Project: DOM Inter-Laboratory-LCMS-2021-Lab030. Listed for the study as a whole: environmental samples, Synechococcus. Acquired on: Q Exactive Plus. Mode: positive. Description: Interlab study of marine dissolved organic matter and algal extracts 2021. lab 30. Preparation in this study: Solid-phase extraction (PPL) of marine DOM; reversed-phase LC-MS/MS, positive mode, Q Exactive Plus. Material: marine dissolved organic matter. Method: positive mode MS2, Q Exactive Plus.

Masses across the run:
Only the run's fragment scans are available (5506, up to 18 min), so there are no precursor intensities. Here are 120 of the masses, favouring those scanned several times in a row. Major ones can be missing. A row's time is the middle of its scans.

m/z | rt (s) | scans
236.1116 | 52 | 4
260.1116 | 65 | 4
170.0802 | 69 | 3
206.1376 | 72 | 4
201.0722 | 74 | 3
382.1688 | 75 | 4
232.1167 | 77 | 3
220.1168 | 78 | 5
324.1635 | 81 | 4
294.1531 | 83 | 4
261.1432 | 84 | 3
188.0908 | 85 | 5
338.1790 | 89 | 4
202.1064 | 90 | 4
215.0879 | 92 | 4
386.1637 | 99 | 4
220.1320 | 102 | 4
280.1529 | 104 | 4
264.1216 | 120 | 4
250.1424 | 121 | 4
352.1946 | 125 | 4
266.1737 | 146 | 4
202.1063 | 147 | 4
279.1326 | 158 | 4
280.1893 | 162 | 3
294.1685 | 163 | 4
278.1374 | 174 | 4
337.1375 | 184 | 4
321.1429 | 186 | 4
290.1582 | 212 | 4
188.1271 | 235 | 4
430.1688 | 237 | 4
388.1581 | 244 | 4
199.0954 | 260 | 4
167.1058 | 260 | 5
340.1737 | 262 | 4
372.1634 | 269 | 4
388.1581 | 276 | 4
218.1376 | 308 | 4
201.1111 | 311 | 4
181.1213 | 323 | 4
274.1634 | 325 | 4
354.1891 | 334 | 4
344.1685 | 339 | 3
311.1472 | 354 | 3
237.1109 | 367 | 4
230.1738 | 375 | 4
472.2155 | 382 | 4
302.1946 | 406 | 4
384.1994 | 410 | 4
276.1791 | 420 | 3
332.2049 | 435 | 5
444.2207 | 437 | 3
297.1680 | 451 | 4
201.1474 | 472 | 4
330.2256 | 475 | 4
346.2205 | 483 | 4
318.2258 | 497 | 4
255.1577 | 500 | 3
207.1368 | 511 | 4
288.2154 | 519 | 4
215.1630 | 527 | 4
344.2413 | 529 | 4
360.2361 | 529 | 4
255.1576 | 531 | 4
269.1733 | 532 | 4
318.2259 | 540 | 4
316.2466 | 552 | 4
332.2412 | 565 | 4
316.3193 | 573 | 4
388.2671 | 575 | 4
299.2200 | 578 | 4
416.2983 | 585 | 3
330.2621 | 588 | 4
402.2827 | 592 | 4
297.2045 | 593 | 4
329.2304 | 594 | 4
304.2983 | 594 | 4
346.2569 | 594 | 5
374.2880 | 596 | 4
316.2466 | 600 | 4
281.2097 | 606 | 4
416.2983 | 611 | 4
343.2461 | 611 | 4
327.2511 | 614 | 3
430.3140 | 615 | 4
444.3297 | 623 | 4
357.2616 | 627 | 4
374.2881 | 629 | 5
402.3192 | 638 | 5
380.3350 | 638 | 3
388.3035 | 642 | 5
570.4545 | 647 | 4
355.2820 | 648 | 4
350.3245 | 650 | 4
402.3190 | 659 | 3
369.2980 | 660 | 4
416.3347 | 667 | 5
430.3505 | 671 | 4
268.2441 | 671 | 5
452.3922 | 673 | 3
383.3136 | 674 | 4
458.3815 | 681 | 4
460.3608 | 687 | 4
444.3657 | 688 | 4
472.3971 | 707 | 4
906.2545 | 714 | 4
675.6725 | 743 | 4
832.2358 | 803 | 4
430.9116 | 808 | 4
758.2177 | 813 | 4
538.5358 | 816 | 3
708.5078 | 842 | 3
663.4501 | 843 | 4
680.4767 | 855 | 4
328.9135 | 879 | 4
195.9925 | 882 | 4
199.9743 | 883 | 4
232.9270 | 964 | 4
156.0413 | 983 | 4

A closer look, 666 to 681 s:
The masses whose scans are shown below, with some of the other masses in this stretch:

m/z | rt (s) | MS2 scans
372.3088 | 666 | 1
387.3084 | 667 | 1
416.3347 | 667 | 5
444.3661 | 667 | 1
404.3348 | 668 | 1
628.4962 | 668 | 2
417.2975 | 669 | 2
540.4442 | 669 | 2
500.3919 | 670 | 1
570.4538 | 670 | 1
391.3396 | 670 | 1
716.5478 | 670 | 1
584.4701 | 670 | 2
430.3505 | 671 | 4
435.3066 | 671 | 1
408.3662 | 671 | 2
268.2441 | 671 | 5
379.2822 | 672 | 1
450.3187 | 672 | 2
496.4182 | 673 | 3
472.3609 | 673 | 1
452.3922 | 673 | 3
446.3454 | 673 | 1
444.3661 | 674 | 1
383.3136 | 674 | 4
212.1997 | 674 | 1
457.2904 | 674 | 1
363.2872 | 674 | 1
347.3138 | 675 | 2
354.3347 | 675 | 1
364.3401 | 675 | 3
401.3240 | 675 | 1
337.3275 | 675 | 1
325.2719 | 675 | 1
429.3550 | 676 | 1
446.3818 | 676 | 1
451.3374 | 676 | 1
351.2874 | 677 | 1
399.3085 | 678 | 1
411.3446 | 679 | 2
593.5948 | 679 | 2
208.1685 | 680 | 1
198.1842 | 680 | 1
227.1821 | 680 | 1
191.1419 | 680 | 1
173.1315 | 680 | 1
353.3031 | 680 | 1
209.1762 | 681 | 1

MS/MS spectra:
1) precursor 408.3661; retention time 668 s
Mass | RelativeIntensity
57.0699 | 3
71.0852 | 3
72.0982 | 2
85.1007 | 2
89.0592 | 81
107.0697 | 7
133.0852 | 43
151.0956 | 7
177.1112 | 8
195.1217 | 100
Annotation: Tentatively 2-[2-[2-(2-tetradecoxyethoxy)ethoxy]ethoxy]ethanol, CCCCCCCCCCCCCCOCCOCCOCCOCCO or a related isomer (C22H46O5, [M+NH4]+). (p = 0.64). Likely class: Organooxygen compounds.
Peak assignments: 107.0697: C4H11O3+ | 151.0956: C6H15O4+ | 195.1217: C8H19O5+

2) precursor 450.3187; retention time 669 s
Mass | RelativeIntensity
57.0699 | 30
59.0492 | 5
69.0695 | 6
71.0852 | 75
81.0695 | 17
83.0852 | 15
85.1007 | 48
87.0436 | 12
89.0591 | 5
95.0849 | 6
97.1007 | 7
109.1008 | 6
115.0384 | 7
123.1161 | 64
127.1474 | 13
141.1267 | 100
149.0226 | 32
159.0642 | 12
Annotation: Ion formula C26H44NO5+; adduct and structure open. (p = 0.98).
Peak assignments: 57.0699: C4H9+ | 59.0492: C3H7O+ | 69.0695: C5H9+ | 71.0852: C5H11+ | 81.0695: C6H9+ | 83.0852: C6H11+ | 85.1007: C6H13+ | 87.0436: C4H7O2+ | 95.0849: C7H11+ | 97.1007: C7H13+ | 109.1008: C8H13+ | 115.0384: C5H7O3+ | 123.1161: C9H15+ | 127.1474: C9H19+ | 141.1267: C9H17O+ | 149.0226: C8H5O3+ | 159.0642: C7H11O4+

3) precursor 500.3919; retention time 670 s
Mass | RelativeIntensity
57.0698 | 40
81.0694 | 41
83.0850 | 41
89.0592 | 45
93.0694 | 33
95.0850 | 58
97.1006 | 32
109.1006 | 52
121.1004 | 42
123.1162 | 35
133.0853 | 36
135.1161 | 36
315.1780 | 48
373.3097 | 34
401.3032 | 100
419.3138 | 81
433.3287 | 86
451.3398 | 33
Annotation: Ion formula C28H54NO6+; adduct and structure open. (p = 1.00).
Peak assignments: 57.0698: C4H9+ | 81.0694: C6H9+ | 83.0850: C6H11+ | 93.0694: C7H9+ | 95.0850: C7H11+ | 97.1006: C7H13+ | 109.1006: C8H13+ | 121.1004: C9H13+ | 123.1162: C9H15+ | 135.1161: C10H15+ | 315.1780: C16H27O6+ | 401.3032: C26H41O3+ | 419.3138: C26H43O4+ | 433.3287: C27H45O4+ | 451.3398: C27H47O5+

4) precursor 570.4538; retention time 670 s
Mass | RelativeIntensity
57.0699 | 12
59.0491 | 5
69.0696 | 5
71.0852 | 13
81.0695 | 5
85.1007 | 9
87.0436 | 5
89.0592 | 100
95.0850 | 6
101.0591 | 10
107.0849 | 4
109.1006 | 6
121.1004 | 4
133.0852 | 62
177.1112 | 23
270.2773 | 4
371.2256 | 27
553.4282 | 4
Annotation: C29H64NO9+; most likely C29H60O9 as [M+NH4]+. No structure assigned. (p = 0.93). Likely class: Organooxygen compounds.
Peak assignments: 57.0699: C4H9+ | 59.0491: C3H7O+ | 69.0696: C5H9+ | 71.0852: C5H11+ | 81.0695: C6H9+ | 85.1007: C6H13+ | 87.0436: C4H7O2+ | 89.0592: C4H9O2+ | 95.0850: C7H11+ | 101.0591: C5H9O2+ | 107.0849: C8H11+ | 109.1006: C8H13+ | 121.1004: C9H13+ | 133.0852: C6H13O3+ | 177.1112: C8H17O4+ | 270.2773: C17H36NO+ | 371.2256: C16H35O9+ | 553.4282: C29H61O9+ (NH3 lost)

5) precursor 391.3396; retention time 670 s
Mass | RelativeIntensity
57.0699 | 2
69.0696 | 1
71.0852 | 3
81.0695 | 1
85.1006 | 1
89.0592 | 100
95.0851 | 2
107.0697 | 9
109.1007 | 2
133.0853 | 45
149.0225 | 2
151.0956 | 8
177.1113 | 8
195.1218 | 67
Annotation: Elutes with scan 1, and together they fit one molecule, C22H46O5, as [M+NH4]+ there and [M+H]+ here. [M+H]+ of C22H46O5; probably 2-[2-[2-(2-tetradecoxyethoxy)ethoxy]ethoxy]ethanol, CCCCCCCCCCCCCCOCCOCCOCCOCCO or a near isomer. (p = 0.72).
Peak assignments: 107.0697: C4H11O3+ | 151.0956: C6H15O4+ | 195.1218: C8H19O5+

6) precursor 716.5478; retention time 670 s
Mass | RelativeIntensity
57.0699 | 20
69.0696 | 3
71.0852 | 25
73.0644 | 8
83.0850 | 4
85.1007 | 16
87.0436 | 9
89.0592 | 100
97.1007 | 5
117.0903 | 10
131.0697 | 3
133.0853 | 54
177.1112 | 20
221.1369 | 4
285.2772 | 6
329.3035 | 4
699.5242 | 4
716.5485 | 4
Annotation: Tentatively CCCCCCCCCCCCCCOCCOCCOCCOCCOCCOCCOCCOCCOCCOCCOCCO or a related isomer (C36H74O12, [M+NH4]+). (p = 0.56). Likely class: Organooxygen compounds.
Peak assignments: 57.0699: C4H9+ | 71.0852: C5H11+ | 73.0644: C4H9O+ | 83.0850: C6H11+ | 85.1007: C6H13+ | 87.0436: C4H7O2+ | 89.0592: C4H9O2+ | 97.1007: C7H13+ | 117.0903: C6H13O2+ | 133.0853: C6H13O3+ | 177.1112: C8H17O4+ | 221.1369: C10H21O5+ | 285.2772: C18H37O2+ | 716.5485: C36H78NO12+ (precursor)

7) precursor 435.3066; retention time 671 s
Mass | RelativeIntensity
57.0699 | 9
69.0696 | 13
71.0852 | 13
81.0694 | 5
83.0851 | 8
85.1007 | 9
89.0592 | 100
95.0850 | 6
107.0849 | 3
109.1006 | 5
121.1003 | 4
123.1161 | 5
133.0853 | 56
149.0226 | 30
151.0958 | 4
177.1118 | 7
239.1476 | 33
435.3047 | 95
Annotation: Low-mass fragments fit 133.0853 C6H13O3+, 109.1006 C8H13+, 95.0850 C7H11+, 89.0592 C4H9O2+, 85.1007 C6H13+, 83.0851 C6H11+, 81.0694 C6H9+, 71.0852 C5H11+, 69.0696 C5H9+, 57.0699 C4H9+.

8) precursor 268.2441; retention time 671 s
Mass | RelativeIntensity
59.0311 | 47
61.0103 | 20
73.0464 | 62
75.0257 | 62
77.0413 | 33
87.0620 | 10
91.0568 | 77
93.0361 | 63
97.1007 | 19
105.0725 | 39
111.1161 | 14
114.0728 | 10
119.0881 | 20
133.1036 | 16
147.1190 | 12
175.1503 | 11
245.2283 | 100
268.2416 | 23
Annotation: No annotation.

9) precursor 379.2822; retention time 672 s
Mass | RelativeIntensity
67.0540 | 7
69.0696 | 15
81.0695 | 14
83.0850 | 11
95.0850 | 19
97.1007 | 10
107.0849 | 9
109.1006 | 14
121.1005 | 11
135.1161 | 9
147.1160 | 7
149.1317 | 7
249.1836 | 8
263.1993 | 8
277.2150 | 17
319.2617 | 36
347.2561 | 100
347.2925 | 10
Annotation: Ion formula C23H39O4+; adduct and structure open. (p = 1.00).
Peak assignments: 67.0540: C5H7+ | 69.0696: C5H9+ | 81.0695: C6H9+ | 83.0850: C6H11+ | 95.0850: C7H11+ | 97.1007: C7H13+ | 107.0849: C8H11+ | 109.1006: C8H13+ | 121.1005: C9H13+ | 135.1161: C10H15+ | 147.1160: C11H15+ | 149.1317: C11H17+ | 249.1836: C16H25O2+ | 263.1993: C17H27O2+ | 277.2150: C18H29O2+ | 319.2617: C21H35O2+ (C2H4O2 lost) | 347.2561: C22H35O3+ (CH4O lost)

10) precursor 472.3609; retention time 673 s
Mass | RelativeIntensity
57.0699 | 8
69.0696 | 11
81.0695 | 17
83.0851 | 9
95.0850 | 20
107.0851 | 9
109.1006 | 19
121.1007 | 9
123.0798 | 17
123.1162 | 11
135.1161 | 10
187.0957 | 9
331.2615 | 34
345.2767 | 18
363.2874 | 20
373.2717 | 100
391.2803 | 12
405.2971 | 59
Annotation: C26H50NO6+; most likely C26H46O6 as [M+NH4]+. No structure assigned. (p = 0.94).
Peak assignments: 57.0699: C4H9+ | 69.0696: C5H9+ | 81.0695: C6H9+ | 83.0851: C6H11+ | 95.0850: C7H11+ | 107.0851: C8H11+ | 109.1006: C8H13+ | 121.1007: C9H13+ | 123.0798: C8H11O+ | 123.1162: C9H15+ | 135.1161: C10H15+ | 187.0957: C9H15O4+ | 345.2767: C23H37O2+ | 363.2874: C23H39O3+ | 373.2717: C24H37O3+ | 405.2971: C25H41O4+

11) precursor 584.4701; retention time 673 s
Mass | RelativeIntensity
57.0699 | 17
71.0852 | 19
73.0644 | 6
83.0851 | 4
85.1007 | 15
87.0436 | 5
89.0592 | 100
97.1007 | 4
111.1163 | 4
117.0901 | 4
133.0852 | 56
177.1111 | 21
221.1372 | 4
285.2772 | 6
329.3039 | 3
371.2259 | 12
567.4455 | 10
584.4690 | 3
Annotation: Tentatively CCCCCCCCCCCCCCOCCOCCOCCOCCOCCOCCOCCOCCO or a related isomer (C30H62O9, [M+NH4]+). (p = 0.56). Likely class: Organooxygen compounds.
Peak assignments: 57.0699: C4H9+ | 71.0852: C5H11+ | 73.0644: C4H9O+ | 85.1007: C6H13+ | 87.0436: C4H7O2+ | 89.0592: C4H9O2+ | 133.0852: C6H13O3+ | 177.1111: C8H17O4+ | 221.1372: C10H21O5+ | 285.2772: C18H37O2+ | 371.2259: C16H35O9+ | 584.4690: C30H66NO9+ (precursor)

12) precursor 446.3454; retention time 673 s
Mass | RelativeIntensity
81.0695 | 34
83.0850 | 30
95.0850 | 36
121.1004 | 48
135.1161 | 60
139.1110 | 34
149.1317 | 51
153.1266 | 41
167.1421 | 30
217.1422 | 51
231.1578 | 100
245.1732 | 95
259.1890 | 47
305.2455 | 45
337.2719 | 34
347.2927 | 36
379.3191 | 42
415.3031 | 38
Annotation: C24H48NO6+; most likely C24H44O6 as [M+NH4]+. No structure assigned. (p = 0.87). Likely class: Fatty Acyls.
Peak assignments: 81.0695: C6H9+ | 83.0850: C6H11+ | 95.0850: C7H11+ | 121.1004: C9H13+ | 135.1161: C10H15+ | 139.1110: C9H15O+ | 149.1317: C11H17+ | 153.1266: C10H17O+ | 167.1421: C11H19O+ | 217.1422: C11H21O4+ | 231.1578: C12H23O4+ | 245.1732: C13H25O4+ | 259.1890: C14H27O4+ | 337.2719: C21H37O3+ | 347.2927: C23H39O2+ | 415.3031: C23H43O6+ (CH5N lost)

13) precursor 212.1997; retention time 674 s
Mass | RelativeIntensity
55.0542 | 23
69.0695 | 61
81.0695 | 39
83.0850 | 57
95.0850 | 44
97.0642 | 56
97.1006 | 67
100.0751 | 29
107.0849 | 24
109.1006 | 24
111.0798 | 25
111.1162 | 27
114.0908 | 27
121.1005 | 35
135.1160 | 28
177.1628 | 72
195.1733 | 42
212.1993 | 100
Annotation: Ion formula C13H26NO+; adduct and structure open. (p = 1.00).
Peak assignments: 55.0542: C4H7+ | 69.0695: C5H9+ | 81.0695: C6H9+ | 83.0850: C6H11+ | 95.0850: C7H11+ | 97.0642: C6H9O+ | 97.1006: C7H13+ | 100.0751: C5H10NO+ | 107.0849: C8H11+ | 109.1006: C8H13+ | 111.0798: C7H11O+ | 111.1162: C8H15+ | 114.0908: C6H12NO+ (C7H14 lost) | 135.1160: C10H15+ | 177.1628: C13H21+ (H2O + NH3 lost) | 195.1733: C13H23O+ (NH3 lost) | 212.1993: C13H26NO+ (precursor)

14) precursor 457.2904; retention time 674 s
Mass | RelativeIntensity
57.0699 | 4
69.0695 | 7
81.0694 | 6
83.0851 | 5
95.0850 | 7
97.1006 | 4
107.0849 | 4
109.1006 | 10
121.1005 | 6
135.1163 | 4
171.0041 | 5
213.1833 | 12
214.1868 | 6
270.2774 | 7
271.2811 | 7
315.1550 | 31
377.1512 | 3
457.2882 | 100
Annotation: C26H42NaO5+; most likely C26H42O5 as [M+Na]+. No structure assigned. A better scan would help confirm this. (p = 0.80).
Peak assignments: 57.0699: C4H9+ | 69.0695: C5H9+ | 81.0694: C6H9+ | 83.0851: C6H11+ | 95.0850: C7H11+ | 97.1006: C7H13+ | 107.0849: C8H11+ | 109.1006: C8H13+ | 121.1005: C9H13+ | 135.1163: C10H15+ | 213.1833: C13H25O2+ | 315.1550: C17H24NaO4+ | 457.2882: C26H42NaO5+ (precursor)

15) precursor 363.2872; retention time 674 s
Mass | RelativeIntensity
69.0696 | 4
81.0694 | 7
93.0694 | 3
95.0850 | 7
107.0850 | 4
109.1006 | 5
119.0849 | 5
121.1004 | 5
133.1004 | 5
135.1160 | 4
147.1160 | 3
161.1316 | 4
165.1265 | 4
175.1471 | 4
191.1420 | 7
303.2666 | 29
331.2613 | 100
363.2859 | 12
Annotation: Ion formula C23H39O3+; adduct and structure open. (p = 1.00).
Peak assignments: 81.0694: C6H9+ | 95.0850: C7H11+ | 107.0850: C8H11+ | 109.1006: C8H13+ | 119.0849: C9H11+ | 121.1004: C9H13+ | 133.1004: C10H13+ | 135.1160: C10H15+ | 175.1471: C13H19+ | 191.1420: C13H19O+ | 303.2666: C21H35O+ (C2H4O2 lost) | 331.2613: C22H35O2+ (CH4O lost) | 363.2859: C23H39O3+ (precursor)

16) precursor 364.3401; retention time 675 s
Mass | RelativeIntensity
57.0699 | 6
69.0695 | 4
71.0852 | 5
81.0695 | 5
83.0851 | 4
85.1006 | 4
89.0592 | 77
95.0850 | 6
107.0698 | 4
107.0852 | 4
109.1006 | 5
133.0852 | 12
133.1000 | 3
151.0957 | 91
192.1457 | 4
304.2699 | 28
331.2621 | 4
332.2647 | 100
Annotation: C20H46NO4+; most likely C20H42O4 as [M+NH4]+. No structure assigned. (p = 0.85). Likely class: Organooxygen compounds.
Peak assignments: 57.0699: C4H9+ | 69.0695: C5H9+ | 71.0852: C5H11+ | 81.0695: C6H9+ | 95.0850: C7H11+ | 107.0698: C4H11O3+ | 107.0852: C8H11+ | 109.1006: C8H13+ | 151.0957: C6H15O4+
Possible structures for C20H42O4 [M+NH4]+ (probability): 2-[2-(2-tetradecoxyethoxy)ethoxy]ethanol, CCCCCCCCCCCCCCOCCOCCOCCO: 46% | 2-[2-(2-tetradecan-2-yloxyethoxy)ethoxy]ethanol, CCCCCCCCCCCCC(C)OCCOCCOCCO: 9% | something else: 45%

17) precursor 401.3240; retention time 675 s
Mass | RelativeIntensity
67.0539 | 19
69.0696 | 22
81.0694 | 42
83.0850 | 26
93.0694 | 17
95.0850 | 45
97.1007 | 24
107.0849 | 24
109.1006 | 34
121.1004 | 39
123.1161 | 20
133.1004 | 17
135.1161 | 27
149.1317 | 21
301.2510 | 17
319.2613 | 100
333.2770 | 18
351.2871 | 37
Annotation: C23H45O5+; most likely C23H44O5 as [M+H]+. No structure assigned. (p = 0.99).
Peak assignments: 67.0539: C5H7+ | 69.0696: C5H9+ | 81.0694: C6H9+ | 83.0850: C6H11+ | 93.0694: C7H9+ | 95.0850: C7H11+ | 97.1007: C7H13+ | 107.0849: C8H11+ | 109.1006: C8H13+ | 121.1004: C9H13+ | 123.1161: C9H15+ | 133.1004: C10H13+ | 135.1161: C10H15+ | 149.1317: C11H17+ | 301.2510: C21H33O+ | 319.2613: C21H35O2+ | 333.2770: C22H37O2+ | 351.2871: C22H39O3+

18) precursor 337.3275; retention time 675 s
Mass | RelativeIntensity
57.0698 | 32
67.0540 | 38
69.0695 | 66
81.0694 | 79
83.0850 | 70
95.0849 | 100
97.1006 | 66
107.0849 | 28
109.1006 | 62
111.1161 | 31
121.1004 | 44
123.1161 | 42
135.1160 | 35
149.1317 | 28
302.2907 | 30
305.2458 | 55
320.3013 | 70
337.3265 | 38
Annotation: Tentative composition C22H42NO+. What was isolated is the M+1 isotope of that ion. (p = 0.88)

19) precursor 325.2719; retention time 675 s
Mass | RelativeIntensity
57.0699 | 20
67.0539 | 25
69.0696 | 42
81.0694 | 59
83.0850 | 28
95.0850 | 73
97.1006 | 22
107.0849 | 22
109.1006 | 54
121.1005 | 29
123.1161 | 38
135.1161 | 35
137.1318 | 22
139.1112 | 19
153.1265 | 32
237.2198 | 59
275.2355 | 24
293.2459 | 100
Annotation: Losses from the precursor: CH4O to 293.2459. Low-mass fragments fit 153.1265 C10H17O+, 139.1112 C9H15O+, 137.1318 C10H17+, 135.1161 C10H15+, 123.1161 C9H15+, 121.1005 C9H13+, 109.1006 C8H13+, 107.0849 C8H11+, 97.1006 C7H13+, 95.0850 C7H11+, 83.0850 C6H11+, 81.0694 C6H9+, 69.0696 C5H9+, 67.0539 C5H7+, 57.0699 C4H9+.

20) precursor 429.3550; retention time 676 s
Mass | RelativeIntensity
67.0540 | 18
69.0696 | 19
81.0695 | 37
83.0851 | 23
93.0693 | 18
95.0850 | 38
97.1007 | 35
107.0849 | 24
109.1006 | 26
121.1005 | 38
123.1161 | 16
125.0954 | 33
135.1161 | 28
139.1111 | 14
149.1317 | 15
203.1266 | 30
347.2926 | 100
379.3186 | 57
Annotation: C25H49O5+; most likely C25H48O5 as [M+H]+. No structure assigned. (p = 0.98). Likely class: Fatty Acyls.
Peak assignments: 67.0540: C5H7+ | 69.0696: C5H9+ | 81.0695: C6H9+ | 83.0851: C6H11+ | 93.0693: C7H9+ | 95.0850: C7H11+ | 97.1007: C7H13+ | 107.0849: C8H11+ | 109.1006: C8H13+ | 121.1005: C9H13+ | 123.1161: C9H15+ | 125.0954: C8H13O+ | 135.1161: C10H15+ | 139.1111: C9H15O+ | 149.1317: C11H17+ | 203.1266: C10H19O4+ | 347.2926: C23H39O2+ | 379.3186: C24H43O3+

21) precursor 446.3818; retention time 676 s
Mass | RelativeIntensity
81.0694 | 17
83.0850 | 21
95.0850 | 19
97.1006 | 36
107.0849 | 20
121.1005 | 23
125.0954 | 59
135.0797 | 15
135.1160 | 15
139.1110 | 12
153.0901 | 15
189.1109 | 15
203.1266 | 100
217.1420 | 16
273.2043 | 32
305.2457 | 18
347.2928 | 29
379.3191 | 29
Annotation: Elutes with scan 20, and together they fit one molecule, C25H48O5, as [M+H]+ there and [M+NH4]+ here. So this ion is probably C25H52NO5+.
Peak assignments: 81.0694: C6H9+ | 83.0850: C6H11+ | 95.0850: C7H11+ | 97.1006: C7H13+ | 107.0849: C8H11+ | 121.1005: C9H13+ | 125.0954: C8H13O+ | 135.0797: C9H11O+ | 135.1160: C10H15+ | 139.1110: C9H15O+ | 153.0901: C9H13O2+ | 189.1109: C9H17O4+ | 203.1266: C10H19O4+ | 217.1420: C11H21O4+ | 273.2043: C15H29O4+ | 347.2928: C23H39O2+ | 379.3191: C24H43O3+

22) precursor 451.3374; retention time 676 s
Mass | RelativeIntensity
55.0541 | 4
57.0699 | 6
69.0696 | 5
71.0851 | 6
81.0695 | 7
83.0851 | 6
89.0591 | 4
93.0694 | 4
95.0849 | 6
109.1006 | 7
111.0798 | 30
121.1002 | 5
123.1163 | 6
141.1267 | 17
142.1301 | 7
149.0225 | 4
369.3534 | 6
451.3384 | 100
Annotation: Appears at about the same time as scan 20, and the two masses fit one molecule, C25H48O5, as [M+H]+ there and [M+Na]+ here. The ion is then C25H48NaO5+.
Peak assignments: 55.0541: C4H7+ | 57.0699: C4H9+ | 69.0696: C5H9+ | 71.0851: C5H11+ | 81.0695: C6H9+ | 83.0851: C6H11+ | 93.0694: C7H9+ | 95.0849: C7H11+ | 109.1006: C8H13+ | 111.0798: C7H11O+ | 121.1002: C9H13+ | 123.1163: C9H15+ | 141.1267: C9H17O+ | 451.3384: C25H48NaO5+ (precursor)

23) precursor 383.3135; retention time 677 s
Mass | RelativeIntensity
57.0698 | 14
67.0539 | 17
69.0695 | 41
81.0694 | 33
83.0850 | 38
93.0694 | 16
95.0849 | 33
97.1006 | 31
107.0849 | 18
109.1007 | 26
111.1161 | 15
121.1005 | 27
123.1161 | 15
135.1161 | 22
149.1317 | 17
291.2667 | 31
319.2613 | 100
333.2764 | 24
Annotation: Elutes with scan 17, and together they fit one molecule, C23H44O5, as [M+H]+ there and [M+H-H2O]+ here. So this ion is probably C23H43O4+.
Peak assignments: 57.0698: C4H9+ | 67.0539: C5H7+ | 69.0695: C5H9+ | 81.0694: C6H9+ | 83.0850: C6H11+ | 93.0694: C7H9+ | 95.0849: C7H11+ | 97.1006: C7H13+ | 107.0849: C8H11+ | 109.1007: C8H13+ | 111.1161: C8H15+ | 121.1005: C9H13+ | 123.1161: C9H15+ | 135.1161: C10H15+ | 149.1317: C11H17+ | 333.2764: C22H37O2+

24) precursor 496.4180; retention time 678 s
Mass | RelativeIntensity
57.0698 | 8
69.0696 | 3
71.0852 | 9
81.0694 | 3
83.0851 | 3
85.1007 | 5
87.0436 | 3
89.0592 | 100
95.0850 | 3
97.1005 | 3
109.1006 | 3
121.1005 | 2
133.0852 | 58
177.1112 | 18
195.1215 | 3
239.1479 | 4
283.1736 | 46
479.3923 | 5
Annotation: C26H58NO7+; most likely C26H54O7 as [M+NH4]+. No structure assigned. (p = 0.90). Likely class: Organooxygen compounds.
Peak assignments: 57.0698: C4H9+ | 71.0852: C5H11+ | 85.1007: C6H13+ | 239.1479: C10H23O6+ | 283.1736: C12H27O7+ | 479.3923: C26H55O7+ (NH3 lost)

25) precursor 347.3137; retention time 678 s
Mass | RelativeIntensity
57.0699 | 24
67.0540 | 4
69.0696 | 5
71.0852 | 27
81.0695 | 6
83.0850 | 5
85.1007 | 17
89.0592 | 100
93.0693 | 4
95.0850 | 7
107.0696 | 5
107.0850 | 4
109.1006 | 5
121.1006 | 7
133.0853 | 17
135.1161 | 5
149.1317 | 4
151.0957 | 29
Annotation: Elutes with scan 16, and the two masses fit one molecule, C20H42O4, as [M+NH4]+ there and [M+H]+ here. Tentatively 2-[2-(2-tetradecoxyethoxy)ethoxy]ethanol, CCCCCCCCCCCCCCOCCOCCOCCO or a related isomer (C20H42O4, [M+H]+). (p = 0.52). Likely class: Organooxygen compounds.
Peak assignments: 57.0699: C4H9+ | 69.0696: C5H9+ | 71.0852: C5H11+ | 81.0695: C6H9+ | 83.0850: C6H11+ | 85.1007: C6H13+ | 95.0850: C7H11+ | 107.0696: C4H11O3+ | 109.1006: C8H13+ | 121.1006: C9H13+ | 135.1161: C10H15+ | 151.0957: C6H15O4+

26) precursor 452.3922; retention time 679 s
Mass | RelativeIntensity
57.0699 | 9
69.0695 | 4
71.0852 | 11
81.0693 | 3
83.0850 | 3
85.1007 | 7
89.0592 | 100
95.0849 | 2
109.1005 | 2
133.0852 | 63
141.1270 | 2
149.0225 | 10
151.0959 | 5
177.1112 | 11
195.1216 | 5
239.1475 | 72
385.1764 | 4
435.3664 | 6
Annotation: [M+NH4]+ of C24H50O6; probably CCCCCCCCCCCCCCOCCOCCOCCOCCOCCO or a near isomer. (p = 0.74). Likely class: Organooxygen compounds.
Peak assignments: 57.0699: C4H9+ | 71.0852: C5H11+ | 85.1007: C6H13+ | 151.0959: C6H15O4+ | 195.1216: C8H19O5+ | 239.1475: C10H23O6+ | 435.3664: C24H51O6+ (NH3 lost)

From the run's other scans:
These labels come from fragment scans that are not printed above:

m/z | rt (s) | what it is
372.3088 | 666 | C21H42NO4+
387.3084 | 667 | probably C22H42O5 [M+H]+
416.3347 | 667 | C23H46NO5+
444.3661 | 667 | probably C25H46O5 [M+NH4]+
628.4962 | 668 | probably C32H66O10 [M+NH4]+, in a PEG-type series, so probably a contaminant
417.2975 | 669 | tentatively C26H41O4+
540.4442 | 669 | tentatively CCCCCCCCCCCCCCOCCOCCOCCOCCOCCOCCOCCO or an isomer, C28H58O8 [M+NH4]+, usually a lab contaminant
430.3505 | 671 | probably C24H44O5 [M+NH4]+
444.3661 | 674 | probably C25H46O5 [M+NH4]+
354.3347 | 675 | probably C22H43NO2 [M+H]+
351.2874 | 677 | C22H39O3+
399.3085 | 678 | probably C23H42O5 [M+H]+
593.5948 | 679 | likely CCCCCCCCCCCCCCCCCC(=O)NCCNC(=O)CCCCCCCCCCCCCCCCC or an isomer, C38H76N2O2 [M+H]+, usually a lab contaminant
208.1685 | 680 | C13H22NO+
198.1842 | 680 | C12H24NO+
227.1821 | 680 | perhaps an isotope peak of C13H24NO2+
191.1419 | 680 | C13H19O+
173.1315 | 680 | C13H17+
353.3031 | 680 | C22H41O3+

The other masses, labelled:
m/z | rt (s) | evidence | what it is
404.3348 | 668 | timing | probably [M+NH4]+ of the molecule that gives 387.3084 (C22H42O5)
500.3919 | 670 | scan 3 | C28H54NO6+
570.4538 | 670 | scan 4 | probably C29H60O9 [M+NH4]+
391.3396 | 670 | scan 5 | likely 2-[2-[2-(2-tetradecoxyethoxy)ethoxy]ethoxy]ethanol or an isomer, C22H46O5 [M+H]+, usually a lab contaminant
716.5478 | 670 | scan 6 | tentatively CCCCCCCCCCCCCCOCCOCCOCCOCCOCCOCCOCCOCCOCCOCCOCCO or an isomer, C36H74O12 [M+NH4]+, usually a lab contaminant
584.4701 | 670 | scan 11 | tentatively CCCCCCCCCCCCCCOCCOCCOCCOCCOCCOCCOCCOCCO or an isomer, C30H62O9 [M+NH4]+, usually a lab contaminant
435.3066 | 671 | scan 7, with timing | probably [M+Na]+ of the molecule that gives 430.3505 (C24H44O5)
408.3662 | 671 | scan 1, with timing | probably [M+NH4]+ of the molecule that gives 391.3396 (C22H46O5), usually a lab contaminant
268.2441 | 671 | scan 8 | unlabelled
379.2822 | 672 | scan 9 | C23H39O4+
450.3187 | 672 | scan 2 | C26H44NO5+
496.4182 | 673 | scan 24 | probably C26H54O7 [M+NH4]+, in a PEG-type series, so probably a contaminant
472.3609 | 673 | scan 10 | probably C26H46O6 [M+NH4]+
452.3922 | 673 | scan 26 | likely CCCCCCCCCCCCCCOCCOCCOCCOCCOCCO or an isomer, C24H50O6 [M+NH4]+, usually a lab contaminant
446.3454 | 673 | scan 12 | probably C24H44O6 [M+NH4]+
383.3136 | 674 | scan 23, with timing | probably [M+H-H2O]+ of the molecule that gives 401.3240 (C23H44O5)
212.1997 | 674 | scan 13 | C13H26NO+
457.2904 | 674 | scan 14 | probably C26H42O5 [M+Na]+
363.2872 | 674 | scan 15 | C23H39O3+
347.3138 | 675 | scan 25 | tentatively 2-[2-(2-tetradecoxyethoxy)ethoxy]ethanol or an isomer, C20H42O4 [M+H]+, usually a lab contaminant
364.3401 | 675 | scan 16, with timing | probably [M+NH4]+ of the molecule that gives 347.3138 (tentatively 2-[2-(2-tetradecoxyethoxy)ethoxy]ethanol or an isomer), usually a lab contaminant
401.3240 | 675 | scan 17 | probably C23H44O5 [M+H]+
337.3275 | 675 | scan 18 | perhaps an isotope peak of C22H42NO+
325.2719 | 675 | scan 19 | unlabelled
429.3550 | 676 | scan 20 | probably C25H48O5 [M+H]+
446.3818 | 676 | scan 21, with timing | probably [M+NH4]+ of the molecule that gives 429.3550 (C25H48O5)
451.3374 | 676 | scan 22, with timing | probably [M+Na]+ of the molecule that gives 429.3550 (C25H48O5)
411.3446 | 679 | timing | probably [M+H-H2O]+ of the molecule that gives 429.3550 (C25H48O5)
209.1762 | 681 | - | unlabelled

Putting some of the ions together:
- At 667 s, 2 masses probably come from one molecule, C22H42O5: 387.3084 [M+H]+ and 404.3348 [M+NH4]+.
- At 670 s, 2 masses probably come from one molecule, likely 2-[2-[2-(2-tetradecoxyethoxy)ethoxy]ethoxy]ethanol or an isomer (C22H46O5), usually a lab contaminant: 391.3396 [M+H]+ and 408.3662 [M+NH4]+.
- At 671 s, 2 masses probably come from one molecule, C24H44O5: 430.3505 [M+NH4]+ and 435.3066 [M+Na]+.
- At 675 s, 2 masses probably come from one molecule, tentatively 2-[2-(2-tetradecoxyethoxy)ethoxy]ethanol or an isomer (C20H42O4), usually a lab contaminant: 347.3138 [M+H]+ and 364.3401 [M+NH4]+.
- At 675 s, 2 masses probably come from one molecule, C23H44O5: 401.3240 [M+H]+ and 383.3136 [M+H-H2O]+.
- At 676 s, 4 masses probably come from one molecule, C25H48O5: 429.3550 [M+H]+, 451.3374 [M+Na]+, 446.3818 [M+NH4]+ and 411.3446 [M+H-H2O]+.